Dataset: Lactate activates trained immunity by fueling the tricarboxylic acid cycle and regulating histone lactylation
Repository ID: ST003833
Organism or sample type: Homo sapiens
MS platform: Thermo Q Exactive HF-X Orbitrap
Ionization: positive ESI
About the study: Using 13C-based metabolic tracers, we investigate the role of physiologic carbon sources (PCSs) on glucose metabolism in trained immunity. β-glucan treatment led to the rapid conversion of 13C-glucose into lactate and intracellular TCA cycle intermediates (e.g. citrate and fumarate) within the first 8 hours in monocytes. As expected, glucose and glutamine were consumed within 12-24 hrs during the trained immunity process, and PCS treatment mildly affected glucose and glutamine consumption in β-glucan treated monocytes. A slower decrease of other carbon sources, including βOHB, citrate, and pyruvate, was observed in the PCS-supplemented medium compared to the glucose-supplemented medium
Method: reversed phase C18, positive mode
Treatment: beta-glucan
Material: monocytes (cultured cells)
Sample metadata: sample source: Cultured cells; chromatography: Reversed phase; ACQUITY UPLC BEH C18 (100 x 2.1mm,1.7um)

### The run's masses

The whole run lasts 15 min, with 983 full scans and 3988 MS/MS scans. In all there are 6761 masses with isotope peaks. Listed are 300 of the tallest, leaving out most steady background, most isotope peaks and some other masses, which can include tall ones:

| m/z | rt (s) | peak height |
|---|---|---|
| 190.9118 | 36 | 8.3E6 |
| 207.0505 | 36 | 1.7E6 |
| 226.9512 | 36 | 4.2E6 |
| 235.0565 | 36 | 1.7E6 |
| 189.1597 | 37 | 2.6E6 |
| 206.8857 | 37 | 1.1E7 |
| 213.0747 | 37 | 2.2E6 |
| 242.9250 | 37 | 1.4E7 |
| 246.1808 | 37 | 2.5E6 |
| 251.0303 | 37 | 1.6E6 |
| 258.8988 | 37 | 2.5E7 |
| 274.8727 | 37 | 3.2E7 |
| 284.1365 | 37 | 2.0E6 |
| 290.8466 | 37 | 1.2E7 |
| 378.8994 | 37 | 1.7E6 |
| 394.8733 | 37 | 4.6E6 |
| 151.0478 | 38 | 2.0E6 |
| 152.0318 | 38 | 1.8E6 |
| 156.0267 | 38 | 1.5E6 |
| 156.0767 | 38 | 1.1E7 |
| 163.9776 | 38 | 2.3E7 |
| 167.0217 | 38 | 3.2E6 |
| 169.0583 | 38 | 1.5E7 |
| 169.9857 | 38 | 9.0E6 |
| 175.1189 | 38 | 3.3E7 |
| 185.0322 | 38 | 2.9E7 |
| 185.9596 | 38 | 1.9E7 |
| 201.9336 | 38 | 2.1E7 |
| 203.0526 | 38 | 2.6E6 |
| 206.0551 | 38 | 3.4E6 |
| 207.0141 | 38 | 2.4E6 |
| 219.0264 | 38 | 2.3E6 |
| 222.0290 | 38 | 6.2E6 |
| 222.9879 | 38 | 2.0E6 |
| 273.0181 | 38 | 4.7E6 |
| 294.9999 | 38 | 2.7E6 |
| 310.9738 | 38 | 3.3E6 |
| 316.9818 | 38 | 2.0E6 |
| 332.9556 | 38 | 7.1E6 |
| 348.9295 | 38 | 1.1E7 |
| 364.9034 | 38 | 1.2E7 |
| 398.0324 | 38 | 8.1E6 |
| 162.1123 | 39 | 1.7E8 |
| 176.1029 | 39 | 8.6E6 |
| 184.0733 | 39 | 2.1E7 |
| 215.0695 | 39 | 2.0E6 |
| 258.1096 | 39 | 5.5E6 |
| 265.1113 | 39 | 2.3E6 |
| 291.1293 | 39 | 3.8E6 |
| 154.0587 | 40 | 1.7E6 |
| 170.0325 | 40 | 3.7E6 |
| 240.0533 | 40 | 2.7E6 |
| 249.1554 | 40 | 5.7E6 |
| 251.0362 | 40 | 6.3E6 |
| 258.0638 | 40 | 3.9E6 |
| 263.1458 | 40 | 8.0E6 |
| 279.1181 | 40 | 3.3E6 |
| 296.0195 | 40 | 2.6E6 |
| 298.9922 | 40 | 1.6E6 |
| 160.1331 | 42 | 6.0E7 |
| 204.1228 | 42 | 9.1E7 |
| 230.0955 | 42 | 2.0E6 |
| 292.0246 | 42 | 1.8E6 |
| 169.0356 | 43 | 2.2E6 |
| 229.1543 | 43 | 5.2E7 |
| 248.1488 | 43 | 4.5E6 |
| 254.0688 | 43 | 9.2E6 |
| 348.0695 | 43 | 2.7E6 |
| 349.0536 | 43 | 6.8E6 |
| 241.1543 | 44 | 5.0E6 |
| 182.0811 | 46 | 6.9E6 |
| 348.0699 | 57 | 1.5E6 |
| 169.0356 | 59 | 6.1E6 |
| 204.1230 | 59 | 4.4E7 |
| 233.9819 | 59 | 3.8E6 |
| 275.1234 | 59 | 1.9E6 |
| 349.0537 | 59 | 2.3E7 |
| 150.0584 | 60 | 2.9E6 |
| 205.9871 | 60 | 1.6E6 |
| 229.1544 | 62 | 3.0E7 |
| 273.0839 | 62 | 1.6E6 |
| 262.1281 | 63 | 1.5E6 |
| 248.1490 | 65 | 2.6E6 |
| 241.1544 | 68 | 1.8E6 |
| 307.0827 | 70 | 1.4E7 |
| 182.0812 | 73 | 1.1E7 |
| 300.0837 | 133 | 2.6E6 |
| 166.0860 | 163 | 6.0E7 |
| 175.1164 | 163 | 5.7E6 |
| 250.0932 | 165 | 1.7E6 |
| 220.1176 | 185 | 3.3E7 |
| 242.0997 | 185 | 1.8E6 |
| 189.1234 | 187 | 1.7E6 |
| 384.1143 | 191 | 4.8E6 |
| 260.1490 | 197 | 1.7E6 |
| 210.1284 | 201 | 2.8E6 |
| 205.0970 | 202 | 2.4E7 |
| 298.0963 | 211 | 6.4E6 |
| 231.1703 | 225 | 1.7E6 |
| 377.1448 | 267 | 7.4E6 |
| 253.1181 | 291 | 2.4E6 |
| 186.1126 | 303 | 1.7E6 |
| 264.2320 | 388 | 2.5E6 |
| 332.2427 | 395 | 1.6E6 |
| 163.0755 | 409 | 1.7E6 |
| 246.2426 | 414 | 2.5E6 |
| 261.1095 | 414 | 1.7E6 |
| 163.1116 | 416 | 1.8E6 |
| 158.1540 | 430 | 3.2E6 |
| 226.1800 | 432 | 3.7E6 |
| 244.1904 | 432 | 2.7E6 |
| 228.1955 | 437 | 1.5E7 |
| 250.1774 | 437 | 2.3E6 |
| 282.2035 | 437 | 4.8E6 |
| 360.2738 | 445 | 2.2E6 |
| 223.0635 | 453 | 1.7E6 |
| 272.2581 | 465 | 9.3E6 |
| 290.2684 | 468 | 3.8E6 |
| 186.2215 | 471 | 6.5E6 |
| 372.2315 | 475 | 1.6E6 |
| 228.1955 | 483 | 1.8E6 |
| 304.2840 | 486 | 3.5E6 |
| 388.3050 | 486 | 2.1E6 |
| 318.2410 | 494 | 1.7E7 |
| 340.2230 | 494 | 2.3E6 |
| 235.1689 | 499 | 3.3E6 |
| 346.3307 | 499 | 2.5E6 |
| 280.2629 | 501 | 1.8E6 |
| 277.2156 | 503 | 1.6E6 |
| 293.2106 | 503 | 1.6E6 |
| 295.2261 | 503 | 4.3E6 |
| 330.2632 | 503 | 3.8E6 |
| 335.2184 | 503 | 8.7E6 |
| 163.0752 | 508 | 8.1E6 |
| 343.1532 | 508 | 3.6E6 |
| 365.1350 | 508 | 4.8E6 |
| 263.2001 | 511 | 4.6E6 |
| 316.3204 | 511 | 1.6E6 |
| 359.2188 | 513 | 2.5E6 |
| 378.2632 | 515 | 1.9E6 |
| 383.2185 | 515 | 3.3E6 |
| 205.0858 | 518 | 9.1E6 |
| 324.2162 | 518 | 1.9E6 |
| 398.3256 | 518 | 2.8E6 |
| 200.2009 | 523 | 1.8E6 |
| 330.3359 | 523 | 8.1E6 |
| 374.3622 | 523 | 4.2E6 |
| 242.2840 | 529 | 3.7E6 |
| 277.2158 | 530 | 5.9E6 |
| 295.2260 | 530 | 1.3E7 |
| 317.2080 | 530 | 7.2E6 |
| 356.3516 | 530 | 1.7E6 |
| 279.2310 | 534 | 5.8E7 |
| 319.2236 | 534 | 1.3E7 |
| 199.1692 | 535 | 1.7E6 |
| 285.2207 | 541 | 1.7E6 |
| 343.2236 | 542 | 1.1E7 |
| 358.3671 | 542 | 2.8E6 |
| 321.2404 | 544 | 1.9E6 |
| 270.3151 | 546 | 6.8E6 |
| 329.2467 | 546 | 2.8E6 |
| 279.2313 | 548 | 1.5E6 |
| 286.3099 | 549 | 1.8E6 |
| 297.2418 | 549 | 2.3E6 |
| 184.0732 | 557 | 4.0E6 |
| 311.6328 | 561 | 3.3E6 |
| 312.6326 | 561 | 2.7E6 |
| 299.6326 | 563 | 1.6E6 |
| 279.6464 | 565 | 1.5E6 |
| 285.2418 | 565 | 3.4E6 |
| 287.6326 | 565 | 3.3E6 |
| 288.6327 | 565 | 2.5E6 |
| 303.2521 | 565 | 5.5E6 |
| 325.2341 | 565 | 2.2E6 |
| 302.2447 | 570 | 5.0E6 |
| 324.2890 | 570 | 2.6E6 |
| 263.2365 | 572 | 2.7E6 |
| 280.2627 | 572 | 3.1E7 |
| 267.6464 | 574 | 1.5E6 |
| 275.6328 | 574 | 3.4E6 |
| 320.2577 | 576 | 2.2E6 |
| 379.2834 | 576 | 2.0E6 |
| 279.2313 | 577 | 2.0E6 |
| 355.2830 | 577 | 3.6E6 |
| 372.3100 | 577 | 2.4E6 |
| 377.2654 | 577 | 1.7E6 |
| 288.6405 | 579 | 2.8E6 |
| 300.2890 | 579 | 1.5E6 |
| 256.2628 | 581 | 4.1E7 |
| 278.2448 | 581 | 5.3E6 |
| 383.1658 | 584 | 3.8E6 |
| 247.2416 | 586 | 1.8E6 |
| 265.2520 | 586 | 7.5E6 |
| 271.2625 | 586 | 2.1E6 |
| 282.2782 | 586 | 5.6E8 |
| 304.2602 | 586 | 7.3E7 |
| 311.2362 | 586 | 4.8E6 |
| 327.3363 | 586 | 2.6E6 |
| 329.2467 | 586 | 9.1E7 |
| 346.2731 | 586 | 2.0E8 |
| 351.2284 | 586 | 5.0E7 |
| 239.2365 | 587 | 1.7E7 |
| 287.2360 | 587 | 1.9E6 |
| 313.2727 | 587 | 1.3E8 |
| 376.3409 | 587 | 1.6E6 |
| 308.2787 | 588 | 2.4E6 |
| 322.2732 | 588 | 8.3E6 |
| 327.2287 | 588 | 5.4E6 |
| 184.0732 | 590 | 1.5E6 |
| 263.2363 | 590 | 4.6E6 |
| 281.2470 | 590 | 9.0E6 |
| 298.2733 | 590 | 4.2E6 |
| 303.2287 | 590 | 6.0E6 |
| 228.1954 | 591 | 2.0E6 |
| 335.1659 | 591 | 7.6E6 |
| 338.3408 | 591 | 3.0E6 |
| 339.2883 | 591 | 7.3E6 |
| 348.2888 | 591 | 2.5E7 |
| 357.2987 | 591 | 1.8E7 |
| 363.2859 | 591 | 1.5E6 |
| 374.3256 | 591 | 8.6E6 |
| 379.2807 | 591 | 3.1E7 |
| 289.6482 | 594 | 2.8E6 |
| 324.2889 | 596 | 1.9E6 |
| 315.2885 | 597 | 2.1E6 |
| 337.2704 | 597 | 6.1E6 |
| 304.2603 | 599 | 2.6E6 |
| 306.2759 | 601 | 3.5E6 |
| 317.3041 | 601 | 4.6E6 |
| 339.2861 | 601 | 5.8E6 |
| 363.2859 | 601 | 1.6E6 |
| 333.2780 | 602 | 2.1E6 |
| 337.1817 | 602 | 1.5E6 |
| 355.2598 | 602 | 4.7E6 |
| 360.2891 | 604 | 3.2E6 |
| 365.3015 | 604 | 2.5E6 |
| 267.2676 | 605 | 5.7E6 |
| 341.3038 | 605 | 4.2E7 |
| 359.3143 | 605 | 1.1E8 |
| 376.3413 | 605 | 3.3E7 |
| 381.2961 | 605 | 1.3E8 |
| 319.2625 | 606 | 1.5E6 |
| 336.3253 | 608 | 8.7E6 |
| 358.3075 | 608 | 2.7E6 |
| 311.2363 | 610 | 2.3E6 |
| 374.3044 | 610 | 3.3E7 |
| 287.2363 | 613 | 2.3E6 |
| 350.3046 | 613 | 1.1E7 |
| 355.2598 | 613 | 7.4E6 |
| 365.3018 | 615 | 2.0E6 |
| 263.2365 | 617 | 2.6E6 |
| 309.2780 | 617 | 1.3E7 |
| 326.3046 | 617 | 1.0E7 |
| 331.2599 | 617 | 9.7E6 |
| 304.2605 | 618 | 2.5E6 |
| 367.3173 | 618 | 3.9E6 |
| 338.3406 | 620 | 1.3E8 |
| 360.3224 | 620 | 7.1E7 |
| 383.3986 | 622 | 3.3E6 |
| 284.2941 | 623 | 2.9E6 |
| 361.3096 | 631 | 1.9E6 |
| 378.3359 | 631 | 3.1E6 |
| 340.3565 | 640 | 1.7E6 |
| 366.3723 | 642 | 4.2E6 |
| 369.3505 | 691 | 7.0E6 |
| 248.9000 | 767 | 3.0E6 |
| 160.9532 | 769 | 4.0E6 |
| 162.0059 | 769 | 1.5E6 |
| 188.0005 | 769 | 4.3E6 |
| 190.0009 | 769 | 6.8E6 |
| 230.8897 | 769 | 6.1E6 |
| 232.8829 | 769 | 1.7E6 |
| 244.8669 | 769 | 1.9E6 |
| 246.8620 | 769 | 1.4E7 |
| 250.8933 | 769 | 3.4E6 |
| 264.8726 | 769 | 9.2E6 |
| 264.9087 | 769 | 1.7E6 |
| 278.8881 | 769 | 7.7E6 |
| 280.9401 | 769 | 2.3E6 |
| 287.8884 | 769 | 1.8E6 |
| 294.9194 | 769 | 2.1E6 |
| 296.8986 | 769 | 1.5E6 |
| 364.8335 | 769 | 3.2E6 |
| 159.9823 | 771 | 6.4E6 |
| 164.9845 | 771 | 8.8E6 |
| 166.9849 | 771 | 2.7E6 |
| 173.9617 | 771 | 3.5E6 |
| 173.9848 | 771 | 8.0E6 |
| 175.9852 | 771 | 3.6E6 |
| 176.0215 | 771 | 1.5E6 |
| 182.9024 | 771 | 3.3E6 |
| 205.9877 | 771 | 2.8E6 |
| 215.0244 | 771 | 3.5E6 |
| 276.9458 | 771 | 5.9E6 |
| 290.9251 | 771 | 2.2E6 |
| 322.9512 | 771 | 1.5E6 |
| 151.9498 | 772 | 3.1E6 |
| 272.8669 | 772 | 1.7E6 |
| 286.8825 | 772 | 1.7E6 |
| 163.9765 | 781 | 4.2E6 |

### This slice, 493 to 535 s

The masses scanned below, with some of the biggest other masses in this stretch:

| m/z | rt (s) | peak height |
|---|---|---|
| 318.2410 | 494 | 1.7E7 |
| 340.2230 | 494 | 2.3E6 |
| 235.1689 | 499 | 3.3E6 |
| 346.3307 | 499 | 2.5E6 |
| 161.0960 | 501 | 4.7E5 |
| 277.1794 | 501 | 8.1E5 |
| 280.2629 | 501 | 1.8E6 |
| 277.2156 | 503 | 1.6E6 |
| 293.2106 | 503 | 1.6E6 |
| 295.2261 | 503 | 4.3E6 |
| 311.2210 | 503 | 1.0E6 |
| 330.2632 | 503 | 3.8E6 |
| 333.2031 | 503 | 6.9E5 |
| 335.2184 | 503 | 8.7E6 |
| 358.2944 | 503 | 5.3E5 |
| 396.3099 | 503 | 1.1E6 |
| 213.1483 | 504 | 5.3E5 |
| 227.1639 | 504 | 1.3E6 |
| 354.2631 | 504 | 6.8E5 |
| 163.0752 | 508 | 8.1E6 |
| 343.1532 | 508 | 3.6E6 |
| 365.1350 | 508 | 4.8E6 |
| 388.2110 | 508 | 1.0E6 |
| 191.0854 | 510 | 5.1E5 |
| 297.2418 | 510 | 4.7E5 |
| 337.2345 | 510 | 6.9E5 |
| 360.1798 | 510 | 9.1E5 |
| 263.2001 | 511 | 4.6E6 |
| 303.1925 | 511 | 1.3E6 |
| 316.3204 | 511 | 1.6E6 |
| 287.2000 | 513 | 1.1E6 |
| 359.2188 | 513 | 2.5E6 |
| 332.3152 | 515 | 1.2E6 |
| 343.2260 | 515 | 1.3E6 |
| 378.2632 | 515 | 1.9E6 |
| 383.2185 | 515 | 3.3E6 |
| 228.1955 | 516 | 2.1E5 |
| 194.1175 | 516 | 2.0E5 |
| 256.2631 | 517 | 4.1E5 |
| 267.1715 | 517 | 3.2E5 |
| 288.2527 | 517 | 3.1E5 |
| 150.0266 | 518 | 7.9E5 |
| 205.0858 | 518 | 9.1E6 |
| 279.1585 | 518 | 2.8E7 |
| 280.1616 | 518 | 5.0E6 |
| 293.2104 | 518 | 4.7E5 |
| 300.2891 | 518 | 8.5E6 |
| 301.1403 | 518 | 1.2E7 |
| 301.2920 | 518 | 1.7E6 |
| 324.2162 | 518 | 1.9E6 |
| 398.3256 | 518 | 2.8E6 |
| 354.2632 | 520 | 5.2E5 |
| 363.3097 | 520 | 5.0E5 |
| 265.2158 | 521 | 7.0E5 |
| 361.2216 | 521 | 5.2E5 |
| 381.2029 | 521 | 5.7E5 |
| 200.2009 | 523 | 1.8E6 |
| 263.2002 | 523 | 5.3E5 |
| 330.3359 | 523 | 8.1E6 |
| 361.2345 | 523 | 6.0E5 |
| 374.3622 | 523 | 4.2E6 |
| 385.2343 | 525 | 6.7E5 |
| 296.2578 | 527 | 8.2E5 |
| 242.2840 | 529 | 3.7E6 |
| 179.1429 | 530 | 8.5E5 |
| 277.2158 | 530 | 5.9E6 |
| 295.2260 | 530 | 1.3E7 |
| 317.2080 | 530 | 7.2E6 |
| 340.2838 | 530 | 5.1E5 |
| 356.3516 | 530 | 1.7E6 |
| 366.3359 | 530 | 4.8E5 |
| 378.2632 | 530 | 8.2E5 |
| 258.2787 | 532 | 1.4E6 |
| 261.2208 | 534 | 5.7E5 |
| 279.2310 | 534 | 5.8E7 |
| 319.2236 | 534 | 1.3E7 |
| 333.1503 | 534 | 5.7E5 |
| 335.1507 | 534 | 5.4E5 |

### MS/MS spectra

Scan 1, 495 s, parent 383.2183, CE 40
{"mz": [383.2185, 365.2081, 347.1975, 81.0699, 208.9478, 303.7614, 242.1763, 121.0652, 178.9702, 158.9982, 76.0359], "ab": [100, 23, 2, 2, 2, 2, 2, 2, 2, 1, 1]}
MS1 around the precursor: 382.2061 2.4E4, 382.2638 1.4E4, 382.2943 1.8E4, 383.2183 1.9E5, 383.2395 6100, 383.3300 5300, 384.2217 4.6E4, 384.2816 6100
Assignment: Tentatively Iloprost, CC#CCC(C)C(O)C=CC1C(O)CC2CC(=CCCCC(=O)O)CC21 (C22H32O4, [M+Na]+).
Fragment ions: m/z 383.2185 precursor | m/z 365.2081 C22H30NaO3+ (loss of H2O) | m/z 121.0652 C8H9O+ | m/z 81.0699 C6H9+
Chance of each structure for C22H32O4 [M+Na]+: Iloprost, CC#CCC(C)C(O)C=CC1C(O)CC2CC(=CCCCC(=O)O)CC21 0.65 | O=C(O)CCCC=C1CC2CC(O)C(C#CC(O)C3CCCCC3)C2C1 0.11 | CC#CCC(C)CC=C(O)C1C(O)CC2C=C(CCCCC(=O)O)CC21 0.04 | O=C(O)CCCC=C1CC2C1CCC(O)C2C#CCC1(O)CCCCC1 0.04 | none of these 0.16

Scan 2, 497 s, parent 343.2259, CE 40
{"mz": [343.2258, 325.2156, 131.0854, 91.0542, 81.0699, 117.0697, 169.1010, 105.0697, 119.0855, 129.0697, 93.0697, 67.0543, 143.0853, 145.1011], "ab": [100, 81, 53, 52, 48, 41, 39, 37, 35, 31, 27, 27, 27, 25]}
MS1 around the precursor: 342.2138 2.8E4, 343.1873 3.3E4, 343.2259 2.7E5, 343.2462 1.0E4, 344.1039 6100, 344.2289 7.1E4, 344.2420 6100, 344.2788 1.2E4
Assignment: The ion is C22H31O3+.
Fragment ions: m/z 343.2258 precursor | m/z 325.2156 C22H29O2+ (loss of H2O) | m/z 169.1010 C13H13+ | m/z 145.1011 C11H13+ | m/z 143.0853 C11H11+ | m/z 131.0854 C10H11+ | m/z 129.0697 C10H9+ | m/z 119.0855 C9H11+ | m/z 117.0697 C9H9+ | m/z 105.0697 C8H9+ | m/z 93.0697 C7H9+ | m/z 91.0542 C7H7+ | m/z 81.0699 C6H9+ | m/z 67.0543 C5H7+

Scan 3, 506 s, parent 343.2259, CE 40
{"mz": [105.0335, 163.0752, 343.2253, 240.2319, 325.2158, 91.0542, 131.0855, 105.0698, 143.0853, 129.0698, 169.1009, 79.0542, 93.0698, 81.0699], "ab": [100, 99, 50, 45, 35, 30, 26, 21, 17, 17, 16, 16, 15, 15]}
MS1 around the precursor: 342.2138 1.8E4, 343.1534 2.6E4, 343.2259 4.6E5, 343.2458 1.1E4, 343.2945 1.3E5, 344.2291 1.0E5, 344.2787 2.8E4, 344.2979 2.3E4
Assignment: The ion is C22H31O3+.
Fragment ions: m/z 343.2253 precursor | m/z 325.2158 C22H29O2+ (loss of H2O) | m/z 169.1009 C13H13+ | m/z 163.0752 C10H11O2+ | m/z 143.0853 C11H11+ | m/z 131.0855 C10H11+ | m/z 129.0698 C10H9+ | m/z 105.0698 C8H9+ | m/z 105.0335 C7H5O+ | m/z 93.0698 C7H9+ | m/z 91.0542 C7H7+ | m/z 81.0699 C6H9+ | m/z 79.0542 C6H7+

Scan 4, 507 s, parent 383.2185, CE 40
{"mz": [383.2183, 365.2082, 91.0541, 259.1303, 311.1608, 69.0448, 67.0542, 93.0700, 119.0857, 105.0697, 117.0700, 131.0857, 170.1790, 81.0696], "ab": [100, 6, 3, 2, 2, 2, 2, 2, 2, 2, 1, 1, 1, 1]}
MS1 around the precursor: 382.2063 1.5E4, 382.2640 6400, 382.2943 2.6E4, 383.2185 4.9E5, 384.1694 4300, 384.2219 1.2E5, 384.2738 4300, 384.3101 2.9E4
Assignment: Tentative composition C22H32NaO4+.
Fragment ions: m/z 383.2183 precursor | m/z 365.2082 C22H30NaO3+ (loss of H2O) | m/z 311.1608 C18H24NaO3+ (loss of C4H8O) | m/z 259.1303 C14H20NaO3+ | m/z 131.0857 C10H11+ | m/z 119.0857 C9H11+ | m/z 117.0700 C9H9+ | m/z 105.0697 C8H9+ | m/z 93.0700 C7H9+ | m/z 91.0541 C7H7+ | m/z 81.0696 C6H9+ | m/z 67.0542 C5H7+

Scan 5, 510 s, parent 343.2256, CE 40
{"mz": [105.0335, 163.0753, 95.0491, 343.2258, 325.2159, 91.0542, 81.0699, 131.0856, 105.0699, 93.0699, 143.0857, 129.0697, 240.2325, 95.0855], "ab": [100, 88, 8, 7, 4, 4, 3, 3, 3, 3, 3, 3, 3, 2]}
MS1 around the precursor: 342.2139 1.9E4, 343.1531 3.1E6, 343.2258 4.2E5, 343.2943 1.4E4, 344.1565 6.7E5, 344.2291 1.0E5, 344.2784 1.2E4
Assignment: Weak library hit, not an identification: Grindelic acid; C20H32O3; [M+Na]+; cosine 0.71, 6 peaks. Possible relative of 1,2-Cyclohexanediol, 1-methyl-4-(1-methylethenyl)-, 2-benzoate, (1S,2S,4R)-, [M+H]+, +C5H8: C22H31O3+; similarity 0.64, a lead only. Formula candidates: C22H31O3+ 0.93. Under C22H31O3+: peaks explained: 325.2159 C22H29O2+, 163.0753 C10H11O2+, 105.0335 C7H5O+, 95.0491 C6H7O+. The spectrum may be mixed.

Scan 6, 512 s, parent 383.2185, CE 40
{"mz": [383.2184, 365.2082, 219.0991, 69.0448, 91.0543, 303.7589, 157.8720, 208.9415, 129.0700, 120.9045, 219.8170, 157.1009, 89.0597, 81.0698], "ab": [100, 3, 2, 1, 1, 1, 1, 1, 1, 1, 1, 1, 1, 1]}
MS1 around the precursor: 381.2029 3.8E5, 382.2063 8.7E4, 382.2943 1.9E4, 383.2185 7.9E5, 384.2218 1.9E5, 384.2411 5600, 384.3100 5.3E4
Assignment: Likely formula C22H32O4 ([M+Na]+, ion C22H32NaO4+). Another ion of the same compound would help confirm this.
Fragment ions: m/z 383.2184 precursor | m/z 365.2082 C22H30NaO3+ (loss of H2O) | m/z 219.0991 C11H16NaO3+ | m/z 157.1009 C12H13+ | m/z 129.0700 C10H9+ | m/z 91.0543 C7H7+ | m/z 81.0698 C6H9+

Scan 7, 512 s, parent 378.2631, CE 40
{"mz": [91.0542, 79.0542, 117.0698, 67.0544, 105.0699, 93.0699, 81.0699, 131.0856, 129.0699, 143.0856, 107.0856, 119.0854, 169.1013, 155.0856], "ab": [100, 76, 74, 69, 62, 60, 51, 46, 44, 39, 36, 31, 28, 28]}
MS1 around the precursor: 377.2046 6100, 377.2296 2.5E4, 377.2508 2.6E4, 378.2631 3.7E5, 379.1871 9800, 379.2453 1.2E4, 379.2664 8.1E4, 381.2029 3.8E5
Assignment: This mass peaks at the same time as that of scan 1, and the two masses fit one molecule, C22H32O4, as [M+Na]+ there and [M+NH4]+ here. So this ion is probably C22H36NO4+.
Fragment ions: m/z 169.1013 C13H13+ | m/z 155.0856 C12H11+ | m/z 143.0856 C11H11+ | m/z 131.0856 C10H11+ | m/z 129.0699 C10H9+ | m/z 119.0854 C9H11+ | m/z 117.0698 C9H9+ | m/z 107.0856 C8H11+ | m/z 105.0699 C8H9+ | m/z 93.0699 C7H9+ | m/z 91.0542 C7H7+ | m/z 81.0699 C6H9+ | m/z 79.0542 C6H7+ | m/z 67.0544 C5H7+

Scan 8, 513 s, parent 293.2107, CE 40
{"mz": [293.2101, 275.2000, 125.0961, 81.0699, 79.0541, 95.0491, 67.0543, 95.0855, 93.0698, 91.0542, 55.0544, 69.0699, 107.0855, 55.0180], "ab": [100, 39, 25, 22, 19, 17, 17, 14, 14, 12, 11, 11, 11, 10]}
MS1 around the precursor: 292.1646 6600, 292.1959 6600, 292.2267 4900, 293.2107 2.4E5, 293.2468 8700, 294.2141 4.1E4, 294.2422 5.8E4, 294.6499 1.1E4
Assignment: The ion is C18H29O3+. Class: Fatty Acyls.
Fragment ions: m/z 293.2101 precursor | m/z 275.2000 C18H27O2+ (loss of H2O) | m/z 125.0961 C8H13O+ | m/z 107.0855 C8H11+ | m/z 95.0855 C7H11+ | m/z 95.0491 C6H7O+ | m/z 93.0698 C7H9+ | m/z 91.0542 C7H7+ | m/z 81.0699 C6H9+ | m/z 79.0541 C6H7+ | m/z 69.0699 C5H9+ | m/z 67.0543 C5H7+ | m/z 55.0544 C4H7+ | m/z 55.0180 C3H3O+

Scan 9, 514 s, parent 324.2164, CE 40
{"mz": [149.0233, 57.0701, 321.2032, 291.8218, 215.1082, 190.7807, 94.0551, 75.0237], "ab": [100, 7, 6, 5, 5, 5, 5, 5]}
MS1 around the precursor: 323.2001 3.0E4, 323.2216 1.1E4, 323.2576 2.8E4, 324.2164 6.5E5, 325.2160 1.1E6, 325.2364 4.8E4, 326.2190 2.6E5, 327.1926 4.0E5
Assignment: Tentative composition C18H30NO4+. Class: Benzene and substituted derivatives.
Fragment ions: m/z 149.0233 C8H5O3+ | m/z 57.0701 C4H9+
Chance of each structure for C18H26O4 [M+NH4]+: Monoisodecyl phthalate, CC(C)CCCCCCCOC(=O)c1ccccc1C(=O)O 0.05 | 4-decoxycarbonylbenzoic acid, CCCCCCCCCCOC(=O)c1ccc(C(=O)O)cc1 (in silico) 0.03 | Decyl hydrogen phthalate, CCCCCCCCCCOC(=O)c1ccccc1C(=O)O 0.03 | Ethyl decyl phthalate, CCCCCCCCOC(=O)c1ccccc1C(=O)OCC 0.03 | none of these 0.86

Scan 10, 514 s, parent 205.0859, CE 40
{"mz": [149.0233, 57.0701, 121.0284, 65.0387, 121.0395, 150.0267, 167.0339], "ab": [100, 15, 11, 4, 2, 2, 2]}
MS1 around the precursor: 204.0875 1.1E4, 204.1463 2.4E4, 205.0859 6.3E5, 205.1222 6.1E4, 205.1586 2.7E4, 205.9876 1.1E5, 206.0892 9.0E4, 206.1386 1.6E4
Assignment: [M+H-H2O]+ of C12H14O4, probably Monobutyl phthalate, CCCCOC(=O)c1ccccc1C(=O)O. Class: Benzene and substituted derivatives.
Fragment ions: m/z 149.0233 C8H5O3+ (loss of C4H8) | m/z 121.0284 C7H5O2+ (loss of C5H8O) | m/z 57.0701 C4H9+
Chance of each structure for C12H14O4 [M+H-H2O]+: Monobutyl phthalate, CCCCOC(=O)c1ccccc1C(=O)O 0.82 | none of these 0.18

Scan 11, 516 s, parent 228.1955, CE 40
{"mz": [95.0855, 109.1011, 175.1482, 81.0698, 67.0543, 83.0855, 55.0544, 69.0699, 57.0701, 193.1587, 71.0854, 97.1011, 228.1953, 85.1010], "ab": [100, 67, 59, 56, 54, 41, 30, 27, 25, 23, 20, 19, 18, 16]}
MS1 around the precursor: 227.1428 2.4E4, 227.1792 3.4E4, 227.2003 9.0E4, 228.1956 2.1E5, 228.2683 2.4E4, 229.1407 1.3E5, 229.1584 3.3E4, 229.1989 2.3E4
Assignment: The ion is C13H26NO2+.
Fragment ions: m/z 228.1953 precursor | m/z 193.1587 C13H21O+ (loss of H2O + NH3) | m/z 175.1482 C13H19+ (loss of 2 H2O + NH3) | m/z 109.1011 C8H13+ | m/z 97.1011 C7H13+ | m/z 95.0855 C7H11+ | m/z 85.1010 C6H13+ | m/z 83.0855 C6H11+ | m/z 81.0698 C6H9+ | m/z 71.0854 C5H11+ | m/z 69.0699 C5H9+ | m/z 67.0543 C5H7+ | m/z 57.0701 C4H9+ | m/z 55.0544 C4H7+

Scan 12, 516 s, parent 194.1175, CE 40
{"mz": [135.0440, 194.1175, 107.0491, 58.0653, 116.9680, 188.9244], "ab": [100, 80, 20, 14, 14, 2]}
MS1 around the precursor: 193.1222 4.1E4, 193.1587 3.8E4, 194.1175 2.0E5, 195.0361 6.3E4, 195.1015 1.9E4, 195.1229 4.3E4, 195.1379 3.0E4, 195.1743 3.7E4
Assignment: Tentatively (4-carboxyphenyl)methyl-trimethylazanium, C[N+](C)(C)Cc1ccc(C(=O)O)cc1 (C11H16NO2, [M]+).
Fragment ions: m/z 194.1175 precursor | m/z 135.0440 C8H7O2+ (loss of C3H9N) | m/z 107.0491 C7H7O+ (loss of C4H9NO) | m/z 58.0653 C3H8N+
Chance of each structure for C11H16NO2 [M]+: (4-carboxyphenyl)methyl-trimethylazanium, C[N+](C)(C)Cc1ccc(C(=O)O)cc1 0.56 | (3-carboxyphenyl)methyl-trimethylazanium, C[N+](C)(C)Cc1cccc(C(=O)O)c1 0.06 | none of these 0.38

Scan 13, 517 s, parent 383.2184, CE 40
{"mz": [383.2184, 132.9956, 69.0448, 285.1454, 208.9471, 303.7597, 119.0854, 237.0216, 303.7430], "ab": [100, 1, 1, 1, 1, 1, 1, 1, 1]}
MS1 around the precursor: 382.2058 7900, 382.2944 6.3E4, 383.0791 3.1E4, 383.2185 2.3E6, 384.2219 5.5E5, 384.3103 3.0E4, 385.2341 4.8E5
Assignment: The ion is C22H32NaO4+. Another ion of the same compound would help confirm this.

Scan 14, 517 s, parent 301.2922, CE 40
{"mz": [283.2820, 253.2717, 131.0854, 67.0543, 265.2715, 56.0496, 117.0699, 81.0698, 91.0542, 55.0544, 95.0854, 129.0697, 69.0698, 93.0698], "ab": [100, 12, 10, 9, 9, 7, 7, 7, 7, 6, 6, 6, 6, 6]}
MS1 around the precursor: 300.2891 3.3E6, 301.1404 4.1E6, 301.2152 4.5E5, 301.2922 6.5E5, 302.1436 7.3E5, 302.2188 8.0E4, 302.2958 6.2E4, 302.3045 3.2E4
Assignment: The ion is C18H38NO2+. The selected precursor is its M+1 isotope peak. The spectrum may be mixed.

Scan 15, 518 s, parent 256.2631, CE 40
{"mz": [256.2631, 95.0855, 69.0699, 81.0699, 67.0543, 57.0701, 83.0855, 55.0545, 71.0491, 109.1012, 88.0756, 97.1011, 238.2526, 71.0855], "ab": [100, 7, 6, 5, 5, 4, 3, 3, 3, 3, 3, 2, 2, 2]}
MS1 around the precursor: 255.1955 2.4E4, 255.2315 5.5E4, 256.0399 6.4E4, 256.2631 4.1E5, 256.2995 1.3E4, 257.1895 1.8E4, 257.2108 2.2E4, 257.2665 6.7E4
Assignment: The ion is C16H34NO+.
Fragment ions: m/z 256.2631 precursor | m/z 238.2526 C16H32N+ (loss of H2O) | m/z 109.1012 C8H13+ | m/z 97.1011 C7H13+ | m/z 95.0855 C7H11+ | m/z 88.0756 C4H10NO+ | m/z 83.0855 C6H11+ | m/z 81.0699 C6H9+ | m/z 71.0855 C5H11+ | m/z 71.0491 C4H7O+ | m/z 69.0699 C5H9+ | m/z 67.0543 C5H7+ | m/z 57.0701 C4H9+ | m/z 55.0545 C4H7+

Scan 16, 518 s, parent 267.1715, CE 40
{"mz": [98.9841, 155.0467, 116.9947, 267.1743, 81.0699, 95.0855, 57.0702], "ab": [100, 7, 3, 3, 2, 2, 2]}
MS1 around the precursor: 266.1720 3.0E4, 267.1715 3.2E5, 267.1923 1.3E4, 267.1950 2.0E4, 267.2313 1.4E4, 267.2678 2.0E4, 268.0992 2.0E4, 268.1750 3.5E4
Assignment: [M+H]+ of C12H27O4P: Tributyl phosphate, CCCCOP(=O)(OCCCC)OCCCC. Class: Organic phosphoric acids and derivatives.
Fragment ions: m/z 267.1743 precursor | m/z 155.0467 C4H12O4P+ | m/z 98.9841 H4O4P+
Chance of each structure for C12H27O4P [M+H]+: Tributyl phosphate, CCCCOP(=O)(OCCCC)OCCCC 0.91 | none of these 0.09

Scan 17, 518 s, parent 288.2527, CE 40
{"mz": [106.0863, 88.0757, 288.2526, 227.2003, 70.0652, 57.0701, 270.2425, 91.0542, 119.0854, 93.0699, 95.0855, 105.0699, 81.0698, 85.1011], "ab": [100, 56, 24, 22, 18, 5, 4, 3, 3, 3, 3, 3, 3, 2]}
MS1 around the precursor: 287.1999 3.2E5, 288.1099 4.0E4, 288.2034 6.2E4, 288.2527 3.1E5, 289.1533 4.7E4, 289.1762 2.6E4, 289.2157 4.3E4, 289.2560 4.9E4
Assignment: Lauryl diethanolamide, C16H33NO3, [M+H]+, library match (level 2). SMILES CCCCCCCCCCCC(=O)N(CCO)CCO Chain isomers are possible. Belongs to Lipids and lipid-like molecules > Fatty Acyls.
Fragment ions: m/z 288.2526 precursor | m/z 270.2425 C16H32NO2+ (loss of H2O) | m/z 227.2003 C14H27O2+ (loss of C2H7NO) | m/z 106.0863 C4H12NO2+ | m/z 95.0855 C7H11+ | m/z 88.0757 C4H10NO+ | m/z 85.1011 C6H13+ | m/z 81.0698 C6H9+ | m/z 70.0652 C4H8N+ | m/z 57.0701 C4H9+

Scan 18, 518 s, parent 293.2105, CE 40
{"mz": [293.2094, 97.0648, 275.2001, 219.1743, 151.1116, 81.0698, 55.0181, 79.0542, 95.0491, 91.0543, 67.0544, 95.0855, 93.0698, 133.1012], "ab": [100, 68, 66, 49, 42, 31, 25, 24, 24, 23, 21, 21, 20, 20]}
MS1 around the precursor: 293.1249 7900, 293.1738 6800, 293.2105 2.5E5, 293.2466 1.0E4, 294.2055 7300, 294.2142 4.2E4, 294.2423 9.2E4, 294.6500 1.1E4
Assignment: The ion is C18H29O3+.
Fragment ions: m/z 293.2094 precursor | m/z 275.2001 C18H27O2+ (loss of H2O) | m/z 219.1743 C15H23O+ (loss of C3H6O2) | m/z 151.1116 C10H15O+ | m/z 133.1012 C10H13+ | m/z 97.0648 C6H9O+ | m/z 95.0855 C7H11+ | m/z 95.0491 C6H7O+ | m/z 93.0698 C7H9+ | m/z 91.0543 C7H7+ | m/z 81.0698 C6H9+ | m/z 79.0542 C6H7+ | m/z 67.0544 C5H7+ | m/z 55.0181 C3H3O+

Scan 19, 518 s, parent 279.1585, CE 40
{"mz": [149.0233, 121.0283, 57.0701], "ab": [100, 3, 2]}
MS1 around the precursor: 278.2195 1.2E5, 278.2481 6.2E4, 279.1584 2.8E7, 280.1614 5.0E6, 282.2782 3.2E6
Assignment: Likely formula C16H22O4 ([M+H]+, ion C16H23O4+).
Fragment ions: m/z 149.0233 C8H5O3+

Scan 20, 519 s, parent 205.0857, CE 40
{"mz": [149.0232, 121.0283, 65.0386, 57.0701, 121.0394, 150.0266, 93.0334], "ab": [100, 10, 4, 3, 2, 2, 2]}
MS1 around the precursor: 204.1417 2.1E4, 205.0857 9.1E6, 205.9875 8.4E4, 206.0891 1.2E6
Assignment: The ion is C12H13O3+. Class: Benzene and substituted derivatives.
Fragment ions: m/z 149.0232 C8H5O3+ (loss of C4H8) | m/z 121.0283 C7H5O2+ (loss of C5H8O)

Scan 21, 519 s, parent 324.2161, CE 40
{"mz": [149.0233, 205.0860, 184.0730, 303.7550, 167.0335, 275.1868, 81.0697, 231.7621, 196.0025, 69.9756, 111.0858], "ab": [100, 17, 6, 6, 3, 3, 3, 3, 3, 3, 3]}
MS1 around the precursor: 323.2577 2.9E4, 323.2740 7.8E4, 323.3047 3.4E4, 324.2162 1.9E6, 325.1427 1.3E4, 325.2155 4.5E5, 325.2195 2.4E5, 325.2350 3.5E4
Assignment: Likely formula C18H26O4 ([M+NH4]+, ion C18H30NO4+). Class: Benzene and substituted derivatives.
Fragment ions: m/z 149.0233 C8H5O3+
Chance of each structure for C18H26O4 [M+NH4]+: 1-O-butyl 2-O-hexyl benzene-1,2-dicarboxylate, CCCCCCOC(=O)c1ccccc1C(=O)OCCCC 0.18 | none of these 0.82

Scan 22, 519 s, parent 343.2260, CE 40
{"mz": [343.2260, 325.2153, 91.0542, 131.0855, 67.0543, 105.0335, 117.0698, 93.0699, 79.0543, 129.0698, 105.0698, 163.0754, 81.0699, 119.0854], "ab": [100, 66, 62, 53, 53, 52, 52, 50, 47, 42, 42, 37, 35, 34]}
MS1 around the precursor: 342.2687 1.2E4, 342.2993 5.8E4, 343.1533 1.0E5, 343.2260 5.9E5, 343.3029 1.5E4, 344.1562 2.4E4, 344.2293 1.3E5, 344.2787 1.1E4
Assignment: The ion is C22H31O3+.
Fragment ions: m/z 343.2260 precursor | m/z 325.2153 C22H29O2+ (loss of H2O) | m/z 163.0754 C10H11O2+ | m/z 131.0855 C10H11+ | m/z 129.0698 C10H9+ | m/z 119.0854 C9H11+ | m/z 117.0698 C9H9+ | m/z 105.0698 C8H9+ | m/z 105.0335 C7H5O+ | m/z 93.0699 C7H9+ | m/z 91.0542 C7H7+ | m/z 81.0699 C6H9+ | m/z 79.0543 C6H7+ | m/z 67.0543 C5H7+

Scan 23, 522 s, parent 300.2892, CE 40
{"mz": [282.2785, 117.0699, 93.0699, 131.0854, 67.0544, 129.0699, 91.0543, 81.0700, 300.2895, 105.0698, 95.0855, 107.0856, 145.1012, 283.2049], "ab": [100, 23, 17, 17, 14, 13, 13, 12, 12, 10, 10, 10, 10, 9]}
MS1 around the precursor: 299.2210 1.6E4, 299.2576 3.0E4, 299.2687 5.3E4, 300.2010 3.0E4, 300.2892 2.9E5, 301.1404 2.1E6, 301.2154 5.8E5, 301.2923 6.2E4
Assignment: Likely formula C18H37NO2 ([M+H]+, ion C18H38NO2+).
Fragment ions: m/z 300.2895 precursor | m/z 282.2785 C18H36NO+ (loss of H2O) | m/z 107.0856 C8H11+ | m/z 105.0698 C8H9+ | m/z 95.0855 C7H11+ | m/z 93.0699 C7H9+ | m/z 91.0543 C7H7+ | m/z 81.0700 C6H9+ | m/z 67.0544 C5H7+

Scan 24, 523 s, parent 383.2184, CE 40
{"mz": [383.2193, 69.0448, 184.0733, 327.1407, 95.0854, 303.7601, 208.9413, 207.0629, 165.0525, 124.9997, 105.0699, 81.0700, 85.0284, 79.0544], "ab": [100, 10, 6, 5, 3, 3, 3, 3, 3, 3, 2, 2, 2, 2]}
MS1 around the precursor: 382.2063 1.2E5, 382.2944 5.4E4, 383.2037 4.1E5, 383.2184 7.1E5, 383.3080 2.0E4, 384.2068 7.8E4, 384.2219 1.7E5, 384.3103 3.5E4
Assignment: Low-mass fragments fit 105.0699 C8H9+, 95.0854 C7H11+, 85.0284 C4H5O2+, 81.0700 C6H9+, 79.0544 C6H7+, 69.0448 C3H5N2+.

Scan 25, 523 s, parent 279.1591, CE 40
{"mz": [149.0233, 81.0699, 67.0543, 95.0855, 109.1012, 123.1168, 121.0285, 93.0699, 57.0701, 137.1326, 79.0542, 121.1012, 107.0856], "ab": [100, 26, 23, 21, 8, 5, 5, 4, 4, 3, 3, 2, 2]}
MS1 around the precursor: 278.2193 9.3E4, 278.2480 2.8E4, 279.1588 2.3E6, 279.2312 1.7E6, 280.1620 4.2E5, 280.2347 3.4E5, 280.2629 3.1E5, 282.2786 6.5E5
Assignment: Likely formula C16H22O4 ([M+H]+, ion C16H23O4+). Class: Benzene and substituted derivatives.
Fragment ions: m/z 149.0233 C8H5O3+ | m/z 123.1168 C9H15+ | m/z 121.0285 C7H5O2+ | m/z 109.1012 C8H13+ | m/z 95.0855 C7H11+ | m/z 93.0699 C7H9+ | m/z 81.0699 C6H9+ | m/z 67.0543 C5H7+ | m/z 57.0701 C4H9+

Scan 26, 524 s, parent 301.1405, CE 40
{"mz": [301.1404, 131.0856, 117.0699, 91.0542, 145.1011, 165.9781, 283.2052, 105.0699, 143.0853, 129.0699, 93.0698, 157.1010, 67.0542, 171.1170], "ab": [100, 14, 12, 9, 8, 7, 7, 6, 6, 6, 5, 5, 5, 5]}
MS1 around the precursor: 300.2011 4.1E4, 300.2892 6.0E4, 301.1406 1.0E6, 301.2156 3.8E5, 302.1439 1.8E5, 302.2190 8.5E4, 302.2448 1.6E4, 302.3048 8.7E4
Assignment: Elutes with scan 19, and together they fit one molecule, C16H22O4, as [M+H]+ there and [M+Na]+ here. The ion is then C16H22NaO4+.
Fragment ions: m/z 301.1404 precursor | m/z 171.1170 C13H15+ | m/z 157.1010 C12H13+ | m/z 145.1011 C11H13+ | m/z 143.0853 C11H11+ | m/z 131.0856 C10H11+ | m/z 129.0699 C10H9+ | m/z 117.0699 C9H9+ | m/z 105.0699 C8H9+ | m/z 93.0698 C7H9+ | m/z 91.0542 C7H7+ | m/z 67.0542 C5H7+

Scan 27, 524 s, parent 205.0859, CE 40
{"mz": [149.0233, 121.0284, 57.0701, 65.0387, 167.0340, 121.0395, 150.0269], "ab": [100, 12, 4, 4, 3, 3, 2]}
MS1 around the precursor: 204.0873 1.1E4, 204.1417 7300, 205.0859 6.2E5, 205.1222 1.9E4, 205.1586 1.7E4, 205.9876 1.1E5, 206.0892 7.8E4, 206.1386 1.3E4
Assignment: [M+H-H2O]+ of C12H14O4, probably Monobutyl phthalate, CCCCOC(=O)c1ccccc1C(=O)O. Class: Benzene and substituted derivatives.
Fragment ions: m/z 149.0233 C8H5O3+ (loss of C4H8) | m/z 121.0284 C7H5O2+ (loss of C5H8O) | m/z 65.0387 C5H5+ | m/z 57.0701 C4H9+
Chance of each structure for C12H14O4 [M+H-H2O]+: Monobutyl phthalate, CCCCOC(=O)c1ccccc1C(=O)O 0.70 | none of these 0.30

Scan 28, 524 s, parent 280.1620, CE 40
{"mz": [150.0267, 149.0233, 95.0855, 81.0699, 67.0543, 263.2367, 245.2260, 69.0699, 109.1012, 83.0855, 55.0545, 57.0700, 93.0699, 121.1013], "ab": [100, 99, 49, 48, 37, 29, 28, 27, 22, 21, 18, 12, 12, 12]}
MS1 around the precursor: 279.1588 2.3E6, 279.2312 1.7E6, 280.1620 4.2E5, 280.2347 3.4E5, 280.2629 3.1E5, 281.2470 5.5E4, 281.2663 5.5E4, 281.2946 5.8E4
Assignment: The ion is C16H23O4+. Class: Benzene and substituted derivatives. The selected precursor is its M+1 isotope peak. The spectrum may be mixed.

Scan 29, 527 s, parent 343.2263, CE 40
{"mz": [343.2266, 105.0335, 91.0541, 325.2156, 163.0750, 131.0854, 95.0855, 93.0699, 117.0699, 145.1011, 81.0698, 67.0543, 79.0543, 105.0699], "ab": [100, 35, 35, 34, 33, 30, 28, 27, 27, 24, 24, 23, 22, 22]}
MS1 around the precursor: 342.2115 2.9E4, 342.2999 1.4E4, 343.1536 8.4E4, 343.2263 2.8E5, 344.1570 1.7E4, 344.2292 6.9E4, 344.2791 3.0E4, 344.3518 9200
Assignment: The ion is C22H31O3+.
Fragment ions: m/z 343.2266 precursor | m/z 325.2156 C22H29O2+ (loss of H2O) | m/z 163.0750 C10H11O2+ | m/z 145.1011 C11H13+ | m/z 131.0854 C10H11+ | m/z 117.0699 C9H9+ | m/z 105.0699 C8H9+ | m/z 105.0335 C7H5O+ | m/z 95.0855 C7H11+ | m/z 93.0699 C7H9+ | m/z 91.0541 C7H7+ | m/z 81.0698 C6H9+ | m/z 79.0543 C6H7+ | m/z 67.0543 C5H7+

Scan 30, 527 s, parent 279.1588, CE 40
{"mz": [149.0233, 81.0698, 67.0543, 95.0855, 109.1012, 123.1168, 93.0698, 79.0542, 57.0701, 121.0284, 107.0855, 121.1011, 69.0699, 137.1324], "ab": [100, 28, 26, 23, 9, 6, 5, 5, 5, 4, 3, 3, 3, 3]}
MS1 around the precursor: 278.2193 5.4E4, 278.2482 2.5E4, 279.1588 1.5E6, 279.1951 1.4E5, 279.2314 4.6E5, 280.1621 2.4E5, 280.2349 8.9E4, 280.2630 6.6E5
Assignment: Likely formula C16H22O4 ([M+H]+, ion C16H23O4+).
Fragment ions: m/z 149.0233 C8H5O3+ | m/z 123.1168 C9H15+ | m/z 121.0284 C7H5O2+ | m/z 109.1012 C8H13+ | m/z 95.0855 C7H11+ | m/z 93.0698 C7H9+ | m/z 81.0698 C6H9+ | m/z 79.0542 C6H7+ | m/z 67.0543 C5H7+ | m/z 57.0701 C4H9+

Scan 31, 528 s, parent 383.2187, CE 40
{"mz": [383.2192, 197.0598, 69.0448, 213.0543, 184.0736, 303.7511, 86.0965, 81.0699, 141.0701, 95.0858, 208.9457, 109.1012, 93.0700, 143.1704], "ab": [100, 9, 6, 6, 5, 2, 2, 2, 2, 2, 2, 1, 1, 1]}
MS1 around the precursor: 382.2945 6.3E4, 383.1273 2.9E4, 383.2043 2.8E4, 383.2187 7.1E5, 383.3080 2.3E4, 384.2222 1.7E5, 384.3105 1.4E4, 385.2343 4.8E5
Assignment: Low-mass fragments fit 141.0701 C11H9+, 109.1012 C8H13+, 95.0858 C7H11+, 93.0700 C7H9+, 86.0965 C5H12N+, 81.0699 C6H9+, 69.0448 C3H5N2+.

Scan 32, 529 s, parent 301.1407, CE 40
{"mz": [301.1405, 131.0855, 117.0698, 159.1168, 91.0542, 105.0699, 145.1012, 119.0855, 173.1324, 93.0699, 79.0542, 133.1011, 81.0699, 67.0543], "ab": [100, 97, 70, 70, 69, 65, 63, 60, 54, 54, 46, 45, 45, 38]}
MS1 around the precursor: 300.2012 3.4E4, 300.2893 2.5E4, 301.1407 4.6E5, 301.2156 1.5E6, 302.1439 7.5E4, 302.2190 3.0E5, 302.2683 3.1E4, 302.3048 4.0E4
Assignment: Appears at about the same time as scan 19, and the two masses fit one molecule, C16H22O4, as [M+H]+ there and [M+Na]+ here. So this ion is probably C16H22NaO4+.
Fragment ions: m/z 301.1405 precursor | m/z 173.1324 C13H17+ | m/z 159.1168 C12H15+ | m/z 145.1012 C11H13+ | m/z 133.1011 C10H13+ | m/z 131.0855 C10H11+ | m/z 119.0855 C9H11+ | m/z 117.0698 C9H9+ | m/z 105.0699 C8H9+ | m/z 93.0699 C7H9+ | m/z 91.0542 C7H7+ | m/z 81.0699 C6H9+ | m/z 79.0542 C6H7+ | m/z 67.0543 C5H7+

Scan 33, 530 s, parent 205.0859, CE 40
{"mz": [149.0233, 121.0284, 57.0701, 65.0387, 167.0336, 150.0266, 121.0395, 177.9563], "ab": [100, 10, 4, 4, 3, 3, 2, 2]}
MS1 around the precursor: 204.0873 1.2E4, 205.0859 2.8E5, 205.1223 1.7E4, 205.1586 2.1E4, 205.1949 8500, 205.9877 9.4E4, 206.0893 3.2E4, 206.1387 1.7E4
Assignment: Tentatively Monobutyl phthalate, CCCCOC(=O)c1ccccc1C(=O)O (C12H14O4, [M+H-H2O]+). Class: Benzene and substituted derivatives.
Fragment ions: m/z 149.0233 C8H5O3+ (loss of C4H8) | m/z 121.0284 C7H5O2+ (loss of C5H8O) | m/z 57.0701 C4H9+
Chance of each structure for C12H14O4 [M+H-H2O]+: Monobutyl phthalate, CCCCOC(=O)c1ccccc1C(=O)O 0.69 | none of these 0.31

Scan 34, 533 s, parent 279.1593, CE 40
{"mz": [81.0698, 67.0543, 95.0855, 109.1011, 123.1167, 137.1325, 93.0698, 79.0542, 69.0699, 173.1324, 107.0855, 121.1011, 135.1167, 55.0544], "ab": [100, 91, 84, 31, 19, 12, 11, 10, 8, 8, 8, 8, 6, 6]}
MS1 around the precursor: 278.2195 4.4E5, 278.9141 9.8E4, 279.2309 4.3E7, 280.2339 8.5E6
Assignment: Likely formula C16H22O4 ([M+H]+, ion C16H23O4+).
Fragment ions: m/z 173.1324 C13H17+ | m/z 137.1325 C10H17+ | m/z 135.1167 C10H15+ | m/z 123.1167 C9H15+ | m/z 121.1011 C9H13+ | m/z 109.1011 C8H13+ | m/z 107.0855 C8H11+ | m/z 95.0855 C7H11+ | m/z 93.0698 C7H9+ | m/z 81.0698 C6H9+ | m/z 79.0542 C6H7+ | m/z 69.0699 C5H9+ | m/z 67.0543 C5H7+ | m/z 55.0544 C4H7+

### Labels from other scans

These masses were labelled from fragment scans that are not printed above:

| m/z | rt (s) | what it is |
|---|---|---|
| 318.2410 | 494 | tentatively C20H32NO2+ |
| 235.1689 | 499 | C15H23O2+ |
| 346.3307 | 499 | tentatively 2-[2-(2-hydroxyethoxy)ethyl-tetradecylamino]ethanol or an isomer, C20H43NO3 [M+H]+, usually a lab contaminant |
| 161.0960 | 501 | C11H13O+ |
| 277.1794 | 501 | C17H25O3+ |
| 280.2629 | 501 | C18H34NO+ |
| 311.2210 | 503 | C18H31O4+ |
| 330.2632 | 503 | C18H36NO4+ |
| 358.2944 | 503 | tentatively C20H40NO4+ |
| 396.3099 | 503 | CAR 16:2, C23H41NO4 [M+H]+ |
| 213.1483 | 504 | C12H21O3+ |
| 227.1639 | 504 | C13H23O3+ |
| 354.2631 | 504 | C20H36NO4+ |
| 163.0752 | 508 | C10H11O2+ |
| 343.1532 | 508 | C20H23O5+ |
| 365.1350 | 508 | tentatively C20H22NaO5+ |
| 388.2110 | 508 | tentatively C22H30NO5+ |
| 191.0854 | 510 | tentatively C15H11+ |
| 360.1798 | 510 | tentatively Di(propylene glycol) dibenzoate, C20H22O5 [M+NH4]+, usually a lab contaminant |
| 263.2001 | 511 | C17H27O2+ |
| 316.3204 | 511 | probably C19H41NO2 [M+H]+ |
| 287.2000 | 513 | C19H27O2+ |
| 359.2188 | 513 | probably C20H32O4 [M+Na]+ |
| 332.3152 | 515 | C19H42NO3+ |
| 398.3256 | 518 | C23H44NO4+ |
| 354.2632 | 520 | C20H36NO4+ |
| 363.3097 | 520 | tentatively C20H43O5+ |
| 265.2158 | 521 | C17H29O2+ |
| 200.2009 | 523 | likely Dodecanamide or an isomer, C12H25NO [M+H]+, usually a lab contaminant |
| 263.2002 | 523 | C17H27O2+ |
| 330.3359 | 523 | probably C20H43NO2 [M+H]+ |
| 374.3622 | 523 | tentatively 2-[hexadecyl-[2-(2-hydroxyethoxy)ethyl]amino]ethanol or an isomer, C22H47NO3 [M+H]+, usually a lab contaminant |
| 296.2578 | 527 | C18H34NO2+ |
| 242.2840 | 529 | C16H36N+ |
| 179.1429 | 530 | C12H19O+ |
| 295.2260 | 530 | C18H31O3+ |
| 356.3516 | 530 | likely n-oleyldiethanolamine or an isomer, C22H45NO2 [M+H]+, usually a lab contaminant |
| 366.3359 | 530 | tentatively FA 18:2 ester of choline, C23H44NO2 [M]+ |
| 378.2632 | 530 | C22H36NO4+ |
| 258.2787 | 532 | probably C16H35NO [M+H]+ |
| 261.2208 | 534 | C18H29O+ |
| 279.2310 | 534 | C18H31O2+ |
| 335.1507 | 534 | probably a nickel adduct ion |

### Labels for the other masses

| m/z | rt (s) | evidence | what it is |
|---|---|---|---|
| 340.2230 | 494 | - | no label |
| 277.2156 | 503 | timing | probably [M+H-2H2O]+ of the molecule that gives 330.2632 (C18H32O4) |
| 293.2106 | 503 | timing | probably [M+H-H2O]+ of the molecule that gives 311.2210 (C18H30O4) |
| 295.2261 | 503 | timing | probably [M+H-H2O]+ of the molecule that gives 330.2632 (C18H32O4) |
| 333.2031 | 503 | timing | probably [M+Na]+ of the molecule that gives 311.2210 (C18H30O4) |
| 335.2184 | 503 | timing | probably [M+Na]+ of the molecule that gives 330.2632 (C18H32O4) |
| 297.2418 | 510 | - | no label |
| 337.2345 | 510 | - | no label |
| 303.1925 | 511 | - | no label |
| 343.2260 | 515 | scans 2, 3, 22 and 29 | C22H31O3+ |
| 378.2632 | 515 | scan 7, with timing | probably [M+NH4]+ of the molecule that gives 383.2185 (tentatively Iloprost) |
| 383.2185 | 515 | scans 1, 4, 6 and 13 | tentatively Iloprost, C22H32O4 [M+Na]+ |
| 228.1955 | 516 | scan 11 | C13H26NO2+ |
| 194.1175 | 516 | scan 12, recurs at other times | tentatively (4-carboxyphenyl)methyl-trimethylazanium, C11H16NO2 [M]+, usually a lab contaminant (perhaps background, or a peak's tail) |
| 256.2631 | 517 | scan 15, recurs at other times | C16H34NO+ (perhaps background, or a peak's tail) |
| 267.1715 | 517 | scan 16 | Tributyl phosphate, C12H27O4P [M+H]+, usually a lab contaminant |
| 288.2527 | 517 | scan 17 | putatively Lauryl diethanolamide or an isomer, C16H33NO3 [M+H]+, usually a lab contaminant |
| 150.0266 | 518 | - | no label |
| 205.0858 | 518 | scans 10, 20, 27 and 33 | likely Monobutyl phthalate, C12H14O4 [M+H-H2O]+, usually a lab contaminant |
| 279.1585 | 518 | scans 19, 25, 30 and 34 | probably C16H22O4 [M+H]+ |
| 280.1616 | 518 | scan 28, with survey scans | probably an isotope peak of 279.1585 |
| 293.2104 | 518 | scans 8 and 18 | C18H29O3+ |
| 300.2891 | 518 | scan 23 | probably C18H37NO2 [M+H]+ |
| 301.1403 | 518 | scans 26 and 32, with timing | probably [M+Na]+ of the molecule that gives 279.1585 (C16H22O4) |
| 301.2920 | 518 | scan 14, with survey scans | probably an isotope peak of 300.2891 |
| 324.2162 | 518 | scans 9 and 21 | probably C18H26O4 [M+NH4]+ |
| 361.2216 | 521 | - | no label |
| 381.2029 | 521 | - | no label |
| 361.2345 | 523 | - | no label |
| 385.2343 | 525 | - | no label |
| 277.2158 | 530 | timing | probably [M+H-H2O]+ of the molecule that gives 295.2260 (C18H30O3) |
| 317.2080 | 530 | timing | probably [M+Na]+ of the molecule that gives 295.2260 (C18H30O3) |
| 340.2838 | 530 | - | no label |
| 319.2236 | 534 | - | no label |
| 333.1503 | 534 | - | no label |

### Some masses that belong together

- At 503 s, 4 masses probably come from one molecule, C18H32O4: 330.2632 [M+NH4]+, 335.2184 [M+Na]+, 295.2261 [M+H-H2O]+ and 277.2156 [M+H-2H2O]+.
- At 503 s, 3 masses probably come from one molecule, C18H30O4: 311.2210 [M+H]+, 333.2031 [M+Na]+ and 293.2106 [M+H-H2O]+.
- At 515 s, 2 masses probably come from one molecule, tentatively Iloprost (C22H32O4): 383.2185 [M+Na]+ and 378.2632 [M+NH4]+.
- At 518 s, 2 masses probably come from one molecule, C16H22O4: 279.1585 [M+H]+ and 301.1403 [M+Na]+.
- At 530 s, 3 masses probably come from one molecule, C18H30O3: 295.2260 [M+H]+, 317.2080 [M+Na]+ and 277.2158 [M+H-H2O]+.